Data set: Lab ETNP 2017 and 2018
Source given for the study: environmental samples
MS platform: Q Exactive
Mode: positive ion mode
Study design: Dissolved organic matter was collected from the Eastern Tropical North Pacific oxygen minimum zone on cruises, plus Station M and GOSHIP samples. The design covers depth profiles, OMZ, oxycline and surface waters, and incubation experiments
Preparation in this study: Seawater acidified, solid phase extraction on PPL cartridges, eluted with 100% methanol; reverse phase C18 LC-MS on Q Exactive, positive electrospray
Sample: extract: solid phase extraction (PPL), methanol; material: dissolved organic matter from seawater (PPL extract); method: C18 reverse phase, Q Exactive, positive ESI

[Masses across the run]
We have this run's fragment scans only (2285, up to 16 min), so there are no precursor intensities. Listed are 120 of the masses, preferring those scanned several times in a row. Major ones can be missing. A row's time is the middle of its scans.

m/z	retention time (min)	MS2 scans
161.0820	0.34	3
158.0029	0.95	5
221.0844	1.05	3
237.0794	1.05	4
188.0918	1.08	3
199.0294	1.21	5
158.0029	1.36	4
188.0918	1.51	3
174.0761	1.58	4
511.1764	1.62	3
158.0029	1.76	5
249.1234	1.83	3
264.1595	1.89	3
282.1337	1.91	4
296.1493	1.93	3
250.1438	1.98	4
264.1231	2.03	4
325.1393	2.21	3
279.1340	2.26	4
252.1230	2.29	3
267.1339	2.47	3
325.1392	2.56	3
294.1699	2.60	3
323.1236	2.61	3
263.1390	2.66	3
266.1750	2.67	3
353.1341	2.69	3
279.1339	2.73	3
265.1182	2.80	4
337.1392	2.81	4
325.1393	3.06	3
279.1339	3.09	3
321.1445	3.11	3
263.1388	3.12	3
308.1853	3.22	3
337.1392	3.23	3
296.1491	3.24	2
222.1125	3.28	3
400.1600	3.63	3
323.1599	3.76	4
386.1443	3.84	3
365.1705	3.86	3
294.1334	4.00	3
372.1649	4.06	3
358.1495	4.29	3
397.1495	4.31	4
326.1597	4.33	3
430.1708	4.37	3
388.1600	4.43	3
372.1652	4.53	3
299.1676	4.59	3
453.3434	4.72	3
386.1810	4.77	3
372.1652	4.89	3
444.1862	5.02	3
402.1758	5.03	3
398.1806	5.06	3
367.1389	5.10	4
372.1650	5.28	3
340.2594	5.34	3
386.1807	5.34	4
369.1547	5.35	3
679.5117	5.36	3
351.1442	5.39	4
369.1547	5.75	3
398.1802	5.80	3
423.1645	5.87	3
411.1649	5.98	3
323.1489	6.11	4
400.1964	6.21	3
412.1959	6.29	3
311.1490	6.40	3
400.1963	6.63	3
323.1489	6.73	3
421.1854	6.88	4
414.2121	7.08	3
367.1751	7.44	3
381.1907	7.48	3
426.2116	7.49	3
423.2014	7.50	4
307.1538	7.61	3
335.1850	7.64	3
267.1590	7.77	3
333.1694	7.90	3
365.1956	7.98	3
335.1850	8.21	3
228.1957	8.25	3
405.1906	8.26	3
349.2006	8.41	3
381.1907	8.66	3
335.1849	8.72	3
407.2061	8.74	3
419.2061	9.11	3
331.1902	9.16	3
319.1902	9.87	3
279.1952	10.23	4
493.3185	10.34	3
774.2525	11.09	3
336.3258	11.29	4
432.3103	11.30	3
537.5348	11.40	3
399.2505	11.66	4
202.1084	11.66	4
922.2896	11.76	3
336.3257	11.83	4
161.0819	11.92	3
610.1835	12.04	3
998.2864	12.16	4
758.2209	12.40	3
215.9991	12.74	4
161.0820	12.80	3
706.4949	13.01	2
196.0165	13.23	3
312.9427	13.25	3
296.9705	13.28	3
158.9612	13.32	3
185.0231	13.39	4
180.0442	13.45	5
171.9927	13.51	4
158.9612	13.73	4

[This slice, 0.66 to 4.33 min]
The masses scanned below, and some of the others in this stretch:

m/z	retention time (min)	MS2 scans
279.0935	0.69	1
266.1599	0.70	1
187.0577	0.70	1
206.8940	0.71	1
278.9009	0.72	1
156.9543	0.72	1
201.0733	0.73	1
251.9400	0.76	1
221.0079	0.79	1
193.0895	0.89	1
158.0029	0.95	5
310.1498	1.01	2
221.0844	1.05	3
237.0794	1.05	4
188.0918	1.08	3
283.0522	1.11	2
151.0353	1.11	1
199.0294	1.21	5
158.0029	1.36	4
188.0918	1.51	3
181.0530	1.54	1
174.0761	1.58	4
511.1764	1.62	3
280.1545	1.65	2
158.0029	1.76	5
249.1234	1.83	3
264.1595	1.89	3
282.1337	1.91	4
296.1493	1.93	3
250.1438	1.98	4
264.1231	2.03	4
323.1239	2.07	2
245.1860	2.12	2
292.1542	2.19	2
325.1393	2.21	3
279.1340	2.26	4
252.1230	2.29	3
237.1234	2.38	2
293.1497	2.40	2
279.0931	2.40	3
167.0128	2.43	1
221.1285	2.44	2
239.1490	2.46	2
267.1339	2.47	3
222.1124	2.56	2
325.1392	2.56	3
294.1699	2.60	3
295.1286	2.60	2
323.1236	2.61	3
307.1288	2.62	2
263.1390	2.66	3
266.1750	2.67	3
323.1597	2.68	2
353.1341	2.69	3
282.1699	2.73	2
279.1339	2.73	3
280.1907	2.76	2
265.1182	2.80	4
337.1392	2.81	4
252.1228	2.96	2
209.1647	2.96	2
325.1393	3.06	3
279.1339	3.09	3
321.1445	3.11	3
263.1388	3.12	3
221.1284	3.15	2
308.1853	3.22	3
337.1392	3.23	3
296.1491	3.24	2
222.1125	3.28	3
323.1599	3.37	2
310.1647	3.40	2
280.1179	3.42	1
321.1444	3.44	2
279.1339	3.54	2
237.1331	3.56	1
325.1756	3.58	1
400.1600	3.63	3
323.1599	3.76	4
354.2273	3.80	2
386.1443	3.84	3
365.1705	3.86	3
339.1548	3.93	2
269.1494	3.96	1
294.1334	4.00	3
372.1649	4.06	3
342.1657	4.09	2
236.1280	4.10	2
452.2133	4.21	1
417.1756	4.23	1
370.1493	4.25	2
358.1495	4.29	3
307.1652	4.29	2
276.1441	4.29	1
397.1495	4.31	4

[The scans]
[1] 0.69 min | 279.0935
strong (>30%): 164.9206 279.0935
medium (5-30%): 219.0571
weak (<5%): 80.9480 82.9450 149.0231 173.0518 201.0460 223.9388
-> Composition C18H16OP+; not identified further.

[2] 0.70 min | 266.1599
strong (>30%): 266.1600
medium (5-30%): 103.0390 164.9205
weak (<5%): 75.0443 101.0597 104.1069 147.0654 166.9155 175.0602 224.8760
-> Ion formula probably C11H24NO6+. This ion alone may not settle the call.

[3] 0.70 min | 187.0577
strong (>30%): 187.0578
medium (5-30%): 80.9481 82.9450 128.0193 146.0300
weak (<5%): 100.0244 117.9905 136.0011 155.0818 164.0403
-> Ion formula probably C6H12NaO5+. A better scan would help confirm this.

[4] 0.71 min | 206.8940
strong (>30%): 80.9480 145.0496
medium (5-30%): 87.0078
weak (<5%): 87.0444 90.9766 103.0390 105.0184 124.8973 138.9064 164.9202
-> Likely salt cluster ion: CHO2Cl2Na4+. Estimated probability 0.94.

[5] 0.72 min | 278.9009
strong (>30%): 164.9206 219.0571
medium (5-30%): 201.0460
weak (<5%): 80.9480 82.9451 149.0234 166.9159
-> Likely inorganic or metal-containing ion. Estimated probability 0.80.

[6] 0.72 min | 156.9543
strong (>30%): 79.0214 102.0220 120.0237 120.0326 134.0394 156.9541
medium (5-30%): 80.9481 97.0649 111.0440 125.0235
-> Not annotated.

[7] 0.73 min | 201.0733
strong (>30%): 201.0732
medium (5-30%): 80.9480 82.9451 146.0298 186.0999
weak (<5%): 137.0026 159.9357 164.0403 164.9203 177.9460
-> Ion formula probably C7H14NaO5+. This spectrum alone may not be enough to confirm it.

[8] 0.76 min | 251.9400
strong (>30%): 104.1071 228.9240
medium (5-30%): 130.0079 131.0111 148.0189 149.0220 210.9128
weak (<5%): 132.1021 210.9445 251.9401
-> Likely inorganic or metal-containing ion. Estimated probability 0.80.

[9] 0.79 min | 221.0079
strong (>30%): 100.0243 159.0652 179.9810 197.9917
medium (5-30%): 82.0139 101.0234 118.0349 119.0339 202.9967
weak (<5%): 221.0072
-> No annotation.

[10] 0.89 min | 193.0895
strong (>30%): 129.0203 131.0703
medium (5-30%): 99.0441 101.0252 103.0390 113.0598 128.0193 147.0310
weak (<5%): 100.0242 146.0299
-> Ion formula probably C8H17O3S+. Estimated probability 0.70.
Possible structures for C8H17O3S [M]+ (probability):
- COC(=O)CC(O)CC[S+](C)C (in silico) (0.15)
- not listed (0.85)
Assigned peaks:
- 99.0441 = C5H7O2+
- 103.0390 = C4H7O3+ (loss of C4H10S)
- 113.0598 = C6H9O2+
- 131.0703 = C6H11O3+ (loss of C2H6S)

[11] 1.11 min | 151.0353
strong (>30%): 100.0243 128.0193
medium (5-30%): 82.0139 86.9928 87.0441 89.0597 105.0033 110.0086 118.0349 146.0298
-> Likely magnesium adduct ion: MgC5H7N2O2+. A better scan would help confirm this. Estimated probability 0.77.

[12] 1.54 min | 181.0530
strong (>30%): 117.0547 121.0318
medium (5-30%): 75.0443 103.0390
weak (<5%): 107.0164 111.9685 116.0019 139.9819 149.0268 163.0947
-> Likely formula C6H12O4S ([M+H]+, ion C6H13O4S+). Estimated probability 0.80.
Assigned peaks:
- 75.0443 = C3H7O2+ (loss of C3H6O2S)
- 103.0390 = C4H7O3+ (loss of C2H6OS)
- 117.0547 = C5H9O3+ (loss of CH4OS)
- 121.0318 = C4H9O2S+ (loss of C2H4O2)

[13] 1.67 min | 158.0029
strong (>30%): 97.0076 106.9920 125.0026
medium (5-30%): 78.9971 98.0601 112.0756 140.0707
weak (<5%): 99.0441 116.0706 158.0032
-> No confident match or formula.

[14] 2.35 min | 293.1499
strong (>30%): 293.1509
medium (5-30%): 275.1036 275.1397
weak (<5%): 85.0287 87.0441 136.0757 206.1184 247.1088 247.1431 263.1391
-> Ion formula probably C15H21N2O4+. Estimated probability 0.75.
Assigned peaks:
- 85.0287 = C4H5O2+
- 87.0441 = C4H7O2+
- 136.0757 = C8H10NO+ (loss of C7H11NO3)
- 206.1184 = C12H16NO2+ (loss of C3H5NO2)
- 263.1391 = C14H19N2O3+ (loss of CH2O)
- 275.1397 = C15H19N2O3+ (loss of H2O)
- 293.1509 = C15H21N2O4+ precursor

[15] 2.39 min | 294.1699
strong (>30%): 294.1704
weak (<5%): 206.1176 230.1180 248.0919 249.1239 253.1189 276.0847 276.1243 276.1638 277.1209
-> Ion formula probably C16H24NO4+.

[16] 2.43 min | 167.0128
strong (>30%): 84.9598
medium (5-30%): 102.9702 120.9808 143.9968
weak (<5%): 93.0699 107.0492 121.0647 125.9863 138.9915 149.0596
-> Likely inorganic or metal-containing ion. Estimated probability 0.80.

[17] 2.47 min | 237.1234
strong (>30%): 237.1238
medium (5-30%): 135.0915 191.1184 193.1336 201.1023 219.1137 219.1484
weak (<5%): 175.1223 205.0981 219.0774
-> Likely formula C12H16N2O3 ([M+H]+, ion C12H17N2O3+). Estimated probability 0.83.
Assigned peaks:
- 135.0915 = C8H11N2+ (loss of C4H6O3)
- 175.1223 = C11H15N2+ (loss of CH2O3)
- 191.1184 = C11H15N2O+ (loss of CH2O2)
- 193.1336 = C11H17N2O+ (loss of CO2)
- 201.1023 = C12H13N2O+ (loss of 2 H2O)
- 205.0981 = C11H13N2O2+ (loss of CH4O)
- 219.1137 = C12H15N2O2+ (loss of H2O)
- 237.1238 = C12H17N2O3+ precursor

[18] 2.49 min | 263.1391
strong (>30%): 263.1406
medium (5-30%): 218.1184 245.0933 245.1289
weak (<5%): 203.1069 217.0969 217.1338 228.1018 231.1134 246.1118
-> Neutral losses: NH3 to 246.1118, H2O to 245.1289, CH3NO to 218.1184, CH2O2 to 217.1338.

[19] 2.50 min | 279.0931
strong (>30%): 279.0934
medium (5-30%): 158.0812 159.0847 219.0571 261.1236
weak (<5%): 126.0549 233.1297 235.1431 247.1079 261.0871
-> Ion formula probably C18H16OP+.

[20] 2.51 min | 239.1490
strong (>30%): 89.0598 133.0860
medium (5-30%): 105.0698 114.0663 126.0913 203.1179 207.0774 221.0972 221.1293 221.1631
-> Fragments with one fitting formula: 133.0860 C6H13O3+, 126.0913 C7H12NO+, 114.0663 C4H8N3O+, 89.0598 C4H9O2+.

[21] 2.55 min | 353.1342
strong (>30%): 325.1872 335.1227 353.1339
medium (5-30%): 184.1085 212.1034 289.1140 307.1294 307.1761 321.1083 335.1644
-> Composition C16H21N2O7+; not identified further. A better scan would help confirm this. Estimated probability 0.94.
Assigned peaks:
- 212.1034 = C11H16O4+•
- 307.1294 = C15H19N2O5+ (loss of CH2O2)
- 321.1083 = C15H17N2O6+ (loss of CH4O)
- 335.1227 = C16H19N2O6+ (loss of H2O)
- 353.1339 = C16H21N2O7+ precursor

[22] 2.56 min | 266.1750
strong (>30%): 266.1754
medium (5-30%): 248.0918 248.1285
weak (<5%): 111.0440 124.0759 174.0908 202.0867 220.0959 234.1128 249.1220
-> Composition C15H24NO3+; not identified further.

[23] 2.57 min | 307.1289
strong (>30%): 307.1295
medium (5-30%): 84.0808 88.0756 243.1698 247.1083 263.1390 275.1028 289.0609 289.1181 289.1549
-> Likely formula C15H18N2O5 ([M+H]+, ion C15H19N2O5+). Estimated probability 0.80.
Assigned peaks:
- 84.0808 = C5H10N+
- 88.0756 = C4H10NO+
- 247.1083 = C13H15N2O3+ (loss of C2H4O2)
- 263.1390 = C14H19N2O3+ (loss of CO2)
- 275.1028 = C14H15N2O4+ (loss of CH4O)
- 289.1181 = C15H17N2O4+ (loss of H2O)
- 307.1295 = C15H19N2O5+ precursor

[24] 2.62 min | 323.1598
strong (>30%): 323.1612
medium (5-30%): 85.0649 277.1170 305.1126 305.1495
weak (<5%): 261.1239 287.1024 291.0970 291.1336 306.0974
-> Ion formula probably C16H23N2O5+. A better scan would help confirm this. Estimated probability 0.82.
Assigned peaks:
- 85.0649 = C5H9O+
- 261.1239 = C14H17N2O3+ (loss of C2H6O2)
- 291.1336 = C15H19N2O4+ (loss of CH4O)
- 305.1495 = C16H21N2O4+ (loss of H2O)
- 323.1612 = C16H23N2O5+ precursor

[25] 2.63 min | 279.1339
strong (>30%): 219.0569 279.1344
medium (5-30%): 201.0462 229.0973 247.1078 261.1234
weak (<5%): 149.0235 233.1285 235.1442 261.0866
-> Ion formula probably C14H19N2O4+. A better scan would help confirm this.

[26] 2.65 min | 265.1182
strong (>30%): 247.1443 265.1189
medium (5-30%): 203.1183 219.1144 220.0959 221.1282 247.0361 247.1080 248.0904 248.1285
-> Composition C13H17N2O4+; not identified further. Estimated probability 0.99.
Assigned peaks:
- 203.1183 = C12H15N2O+ (loss of CH2O3)
- 220.0959 = C12H14NO3+ (loss of CH3NO)
- 221.1282 = C12H17N2O2+ (loss of CO2)
- 247.1080 = C13H15N2O3+ (loss of H2O)
- 265.1189 = C13H17N2O4+ precursor

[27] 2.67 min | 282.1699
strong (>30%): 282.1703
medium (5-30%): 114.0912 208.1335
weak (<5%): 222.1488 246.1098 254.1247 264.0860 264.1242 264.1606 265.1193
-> Likely formula C15H23NO4 ([M+H]+, ion C15H24NO4+).

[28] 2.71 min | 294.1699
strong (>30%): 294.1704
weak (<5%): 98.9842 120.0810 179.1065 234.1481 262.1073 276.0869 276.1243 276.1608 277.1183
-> Ion formula probably C16H24NO4+. A better scan would help confirm this.

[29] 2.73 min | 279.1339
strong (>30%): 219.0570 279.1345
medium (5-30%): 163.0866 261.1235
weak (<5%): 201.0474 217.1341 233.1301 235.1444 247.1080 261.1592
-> Composition C14H19N2O4+; not identified further. A better scan would help confirm this.

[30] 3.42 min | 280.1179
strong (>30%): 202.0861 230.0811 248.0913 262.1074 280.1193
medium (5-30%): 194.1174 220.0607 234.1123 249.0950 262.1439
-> Composition C14H18NO5+; not identified further. Estimated probability 1.00.
Assigned peaks:
- 194.1174 = C11H16NO2+ (loss of C3H2O3)
- 202.0861 = C12H12NO2+ (loss of C2H6O3)
- 220.0607 = C11H10NO4+ (loss of C3H8O)
- 230.0811 = C13H12NO3+
- 234.1123 = C13H16NO3+ (loss of CH2O2)
- 248.0913 = C13H14NO4+ (loss of CH4O)
- 262.1074 = C14H16NO4+ (loss of H2O)
- 280.1193 = C14H18NO5+ precursor

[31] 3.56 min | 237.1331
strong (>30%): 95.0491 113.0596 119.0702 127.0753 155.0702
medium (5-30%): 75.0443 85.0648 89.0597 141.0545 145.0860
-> Likely formula C10H20O6 ([M+H]+, ion C10H21O6+). Estimated probability 0.99.
Assigned peaks:
- 75.0443 = C3H7O2+ (loss of C7H14O4)
- 85.0648 = C5H9O+ (loss of C5H12O5)
- 89.0597 = C4H9O2+ (loss of C6H12O4)
- 95.0491 = C6H7O+
- 113.0596 = C6H9O2+
- 119.0702 = C5H11O3+ (loss of C5H10O3)
- 127.0753 = C7H11O2+
- 141.0545 = C7H9O3+
- 145.0860 = C7H13O3+ (loss of C3H8O3)
- 155.0702 = C8H11O3+

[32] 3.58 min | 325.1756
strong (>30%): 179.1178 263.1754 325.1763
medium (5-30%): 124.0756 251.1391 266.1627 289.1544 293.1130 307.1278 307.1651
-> Composition C16H25N2O5+; not identified further. Estimated probability 0.91.
Assigned peaks:
- 124.0756 = C7H10NO+
- 179.1178 = C10H15N2O+ (loss of C6H10O4)
- 251.1391 = C13H19N2O3+ (loss of C3H6O2)
- 263.1754 = C15H23N2O2+ (loss of CH2O3)
- 266.1627 = C14H22N2O3+•
- 289.1544 = C16H21N2O3+ (loss of 2 H2O)
- 307.1651 = C16H23N2O4+ (loss of H2O)
- 325.1763 = C16H25N2O5+ precursor

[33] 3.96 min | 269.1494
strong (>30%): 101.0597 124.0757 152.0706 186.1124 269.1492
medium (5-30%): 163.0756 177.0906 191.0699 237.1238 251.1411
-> Ion formula probably C13H21N2O4+. Estimated probability 0.72.
Assigned peaks:
- 101.0597 = C5H9O2+ (loss of C8H12N2O2)
- 124.0757 = C7H10NO+ (loss of C6H11NO3)
- 152.0706 = C8H10NO2+ (loss of C5H11NO2)
- 163.0756 = C10H11O2+ (loss of C3H10N2O2)
- 177.0906 = C11H13O2+ (loss of C2H8N2O2)
- 186.1124 = C9H16NO3+ (loss of C4H5NO)
- 191.0699 = C11H11O3+
- 237.1238 = C12H17N2O3+ (loss of CH4O)
- 269.1492 = C13H21N2O4+ precursor

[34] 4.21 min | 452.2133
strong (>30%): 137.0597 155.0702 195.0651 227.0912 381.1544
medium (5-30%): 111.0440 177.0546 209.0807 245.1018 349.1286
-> Likely formula C19H30O11 ([M+NH4]+, ion C19H34NO11+). Estimated probability 1.00.
Assigned peaks:
- 111.0440 = C6H7O2+
- 137.0597 = C8H9O2+
- 155.0702 = C8H11O3+
- 177.0546 = C10H9O3+
- 195.0651 = C10H11O4+
- 209.0807 = C11H13O4+
- 227.0912 = C11H15O5+
- 245.1018 = C11H17O6+
- 349.1286 = C18H21O7+
- 381.1544 = C19H25O8+

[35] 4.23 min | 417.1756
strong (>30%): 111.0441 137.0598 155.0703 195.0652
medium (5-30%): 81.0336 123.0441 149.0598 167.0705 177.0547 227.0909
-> Elutes with scan 34, and together they fit one molecule, C19H30O11, as [M+NH4]+ there and [M+H-H2O]+ here. So this ion is probably C19H29O10+.
Assigned peaks:
- 81.0336 = C5H5O+
- 111.0441 = C6H7O2+
- 123.0441 = C7H7O2+
- 137.0598 = C8H9O2+
- 149.0598 = C9H9O2+
- 155.0703 = C8H11O3+
- 167.0705 = C9H11O3+
- 177.0547 = C10H9O3+
- 195.0652 = C10H11O4+
- 227.0909 = C11H15O5+ (loss of C8H14O5)

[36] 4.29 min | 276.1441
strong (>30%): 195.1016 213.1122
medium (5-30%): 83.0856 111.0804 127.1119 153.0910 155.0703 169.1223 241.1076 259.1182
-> Composition C12H22NO6+; not identified further. Estimated probability 1.00.
Assigned peaks:
- 83.0856 = C6H11+ (loss of C6H11NO6)
- 111.0804 = C7H11O+ (loss of C5H11NO5)
- 127.1119 = C8H15O+ (loss of C4H7NO5)
- 153.0910 = C9H13O2+ (loss of C3H9NO4)
- 155.0703 = C8H11O3+ (loss of C4H11NO3)
- 169.1223 = C10H17O2+ (loss of C2H5NO4)
- 195.1016 = C11H15O3+
- 213.1122 = C11H17O4+ (loss of CH5NO2)
- 241.1076 = C12H17O5+ (loss of H2O + NH3)
- 259.1182 = C12H19O6+ (loss of NH3)

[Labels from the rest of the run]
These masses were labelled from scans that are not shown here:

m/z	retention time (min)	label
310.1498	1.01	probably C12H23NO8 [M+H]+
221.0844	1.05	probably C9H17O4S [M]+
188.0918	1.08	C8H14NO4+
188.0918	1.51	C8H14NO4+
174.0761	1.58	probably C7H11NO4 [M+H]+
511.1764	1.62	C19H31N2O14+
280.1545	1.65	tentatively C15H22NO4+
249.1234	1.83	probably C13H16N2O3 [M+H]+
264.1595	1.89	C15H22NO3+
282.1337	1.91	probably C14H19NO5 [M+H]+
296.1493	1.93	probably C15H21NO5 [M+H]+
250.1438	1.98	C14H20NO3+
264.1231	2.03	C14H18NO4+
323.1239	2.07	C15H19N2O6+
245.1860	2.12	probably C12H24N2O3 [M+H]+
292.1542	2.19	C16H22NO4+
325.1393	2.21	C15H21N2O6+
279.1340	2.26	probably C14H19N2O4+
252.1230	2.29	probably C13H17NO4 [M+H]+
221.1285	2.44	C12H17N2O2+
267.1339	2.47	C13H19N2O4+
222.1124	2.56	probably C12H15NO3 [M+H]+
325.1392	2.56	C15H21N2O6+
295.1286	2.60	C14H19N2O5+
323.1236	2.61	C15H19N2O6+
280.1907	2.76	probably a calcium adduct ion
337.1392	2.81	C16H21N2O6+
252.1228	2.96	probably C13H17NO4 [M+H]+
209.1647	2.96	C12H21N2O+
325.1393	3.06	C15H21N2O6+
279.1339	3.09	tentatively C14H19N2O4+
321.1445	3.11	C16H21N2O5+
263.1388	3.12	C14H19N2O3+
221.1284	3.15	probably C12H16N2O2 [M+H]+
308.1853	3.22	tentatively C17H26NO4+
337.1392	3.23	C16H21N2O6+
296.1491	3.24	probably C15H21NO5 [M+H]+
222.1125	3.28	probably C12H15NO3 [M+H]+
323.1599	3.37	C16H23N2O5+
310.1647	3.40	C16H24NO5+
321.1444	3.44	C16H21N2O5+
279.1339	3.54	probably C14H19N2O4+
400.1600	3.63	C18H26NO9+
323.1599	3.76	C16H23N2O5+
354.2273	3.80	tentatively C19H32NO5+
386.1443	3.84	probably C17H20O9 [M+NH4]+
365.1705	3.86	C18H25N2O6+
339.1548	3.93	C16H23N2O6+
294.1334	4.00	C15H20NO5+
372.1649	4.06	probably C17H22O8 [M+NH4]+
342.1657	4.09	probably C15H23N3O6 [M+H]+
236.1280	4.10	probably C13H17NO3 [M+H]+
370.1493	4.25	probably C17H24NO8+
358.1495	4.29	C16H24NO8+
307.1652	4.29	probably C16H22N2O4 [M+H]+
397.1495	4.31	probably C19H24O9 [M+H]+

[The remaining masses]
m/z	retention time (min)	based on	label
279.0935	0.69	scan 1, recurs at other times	probably C18H16OP+ (perhaps background, or a peak's tail)
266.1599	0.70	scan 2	tentatively C11H24NO6+
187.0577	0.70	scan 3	tentatively C6H12NaO5+
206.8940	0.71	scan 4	probably a salt cluster ion
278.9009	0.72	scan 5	probably an inorganic or metal-containing ion
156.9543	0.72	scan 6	not assigned
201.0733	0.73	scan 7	tentatively C7H14NaO5+
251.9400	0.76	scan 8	probably an inorganic or metal-containing ion
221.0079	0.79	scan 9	not assigned
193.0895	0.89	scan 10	tentatively C8H17O3S+
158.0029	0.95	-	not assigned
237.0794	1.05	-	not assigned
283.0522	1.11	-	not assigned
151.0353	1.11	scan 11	probably a magnesium adduct ion
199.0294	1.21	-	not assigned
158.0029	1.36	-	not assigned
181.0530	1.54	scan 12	probably C6H12O4S [M+H]+
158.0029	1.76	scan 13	not assigned
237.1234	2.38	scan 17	probably C12H16N2O3 [M+H]+
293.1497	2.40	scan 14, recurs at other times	tentatively C15H21N2O4+ (perhaps background, or a peak's tail)
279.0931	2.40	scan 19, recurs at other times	tentatively C18H16OP+ (perhaps background, or a peak's tail)
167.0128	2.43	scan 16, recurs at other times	probably an inorganic or metal-containing ion (perhaps background, or a peak's tail)
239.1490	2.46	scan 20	not assigned
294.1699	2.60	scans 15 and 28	tentatively C16H24NO4+
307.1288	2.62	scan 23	probably C15H18N2O5 [M+H]+
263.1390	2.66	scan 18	not assigned
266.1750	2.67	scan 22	probably C15H24NO3+
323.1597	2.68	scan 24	tentatively C16H23N2O5+
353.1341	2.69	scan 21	probably C16H21N2O7+
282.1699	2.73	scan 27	probably C15H23NO4 [M+H]+
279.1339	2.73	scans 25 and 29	tentatively C14H19N2O4+
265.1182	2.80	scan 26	C13H17N2O4+
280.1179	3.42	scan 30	C14H18NO5+
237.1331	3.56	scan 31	probably C10H20O6 [M+H]+
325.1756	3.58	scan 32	C16H25N2O5+
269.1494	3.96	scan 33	tentatively C13H21N2O4+
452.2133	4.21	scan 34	probably C19H30O11 [M+NH4]+
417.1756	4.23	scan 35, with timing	probably [M+H-H2O]+ of the molecule that gives 452.2133 (C19H30O11)
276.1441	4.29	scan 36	C12H22NO6+

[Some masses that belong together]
- At 4.21 min, 2 masses probably come from one molecule, C19H30O11: 452.2133 [M+NH4]+ and 417.1756 [M+H-H2O]+.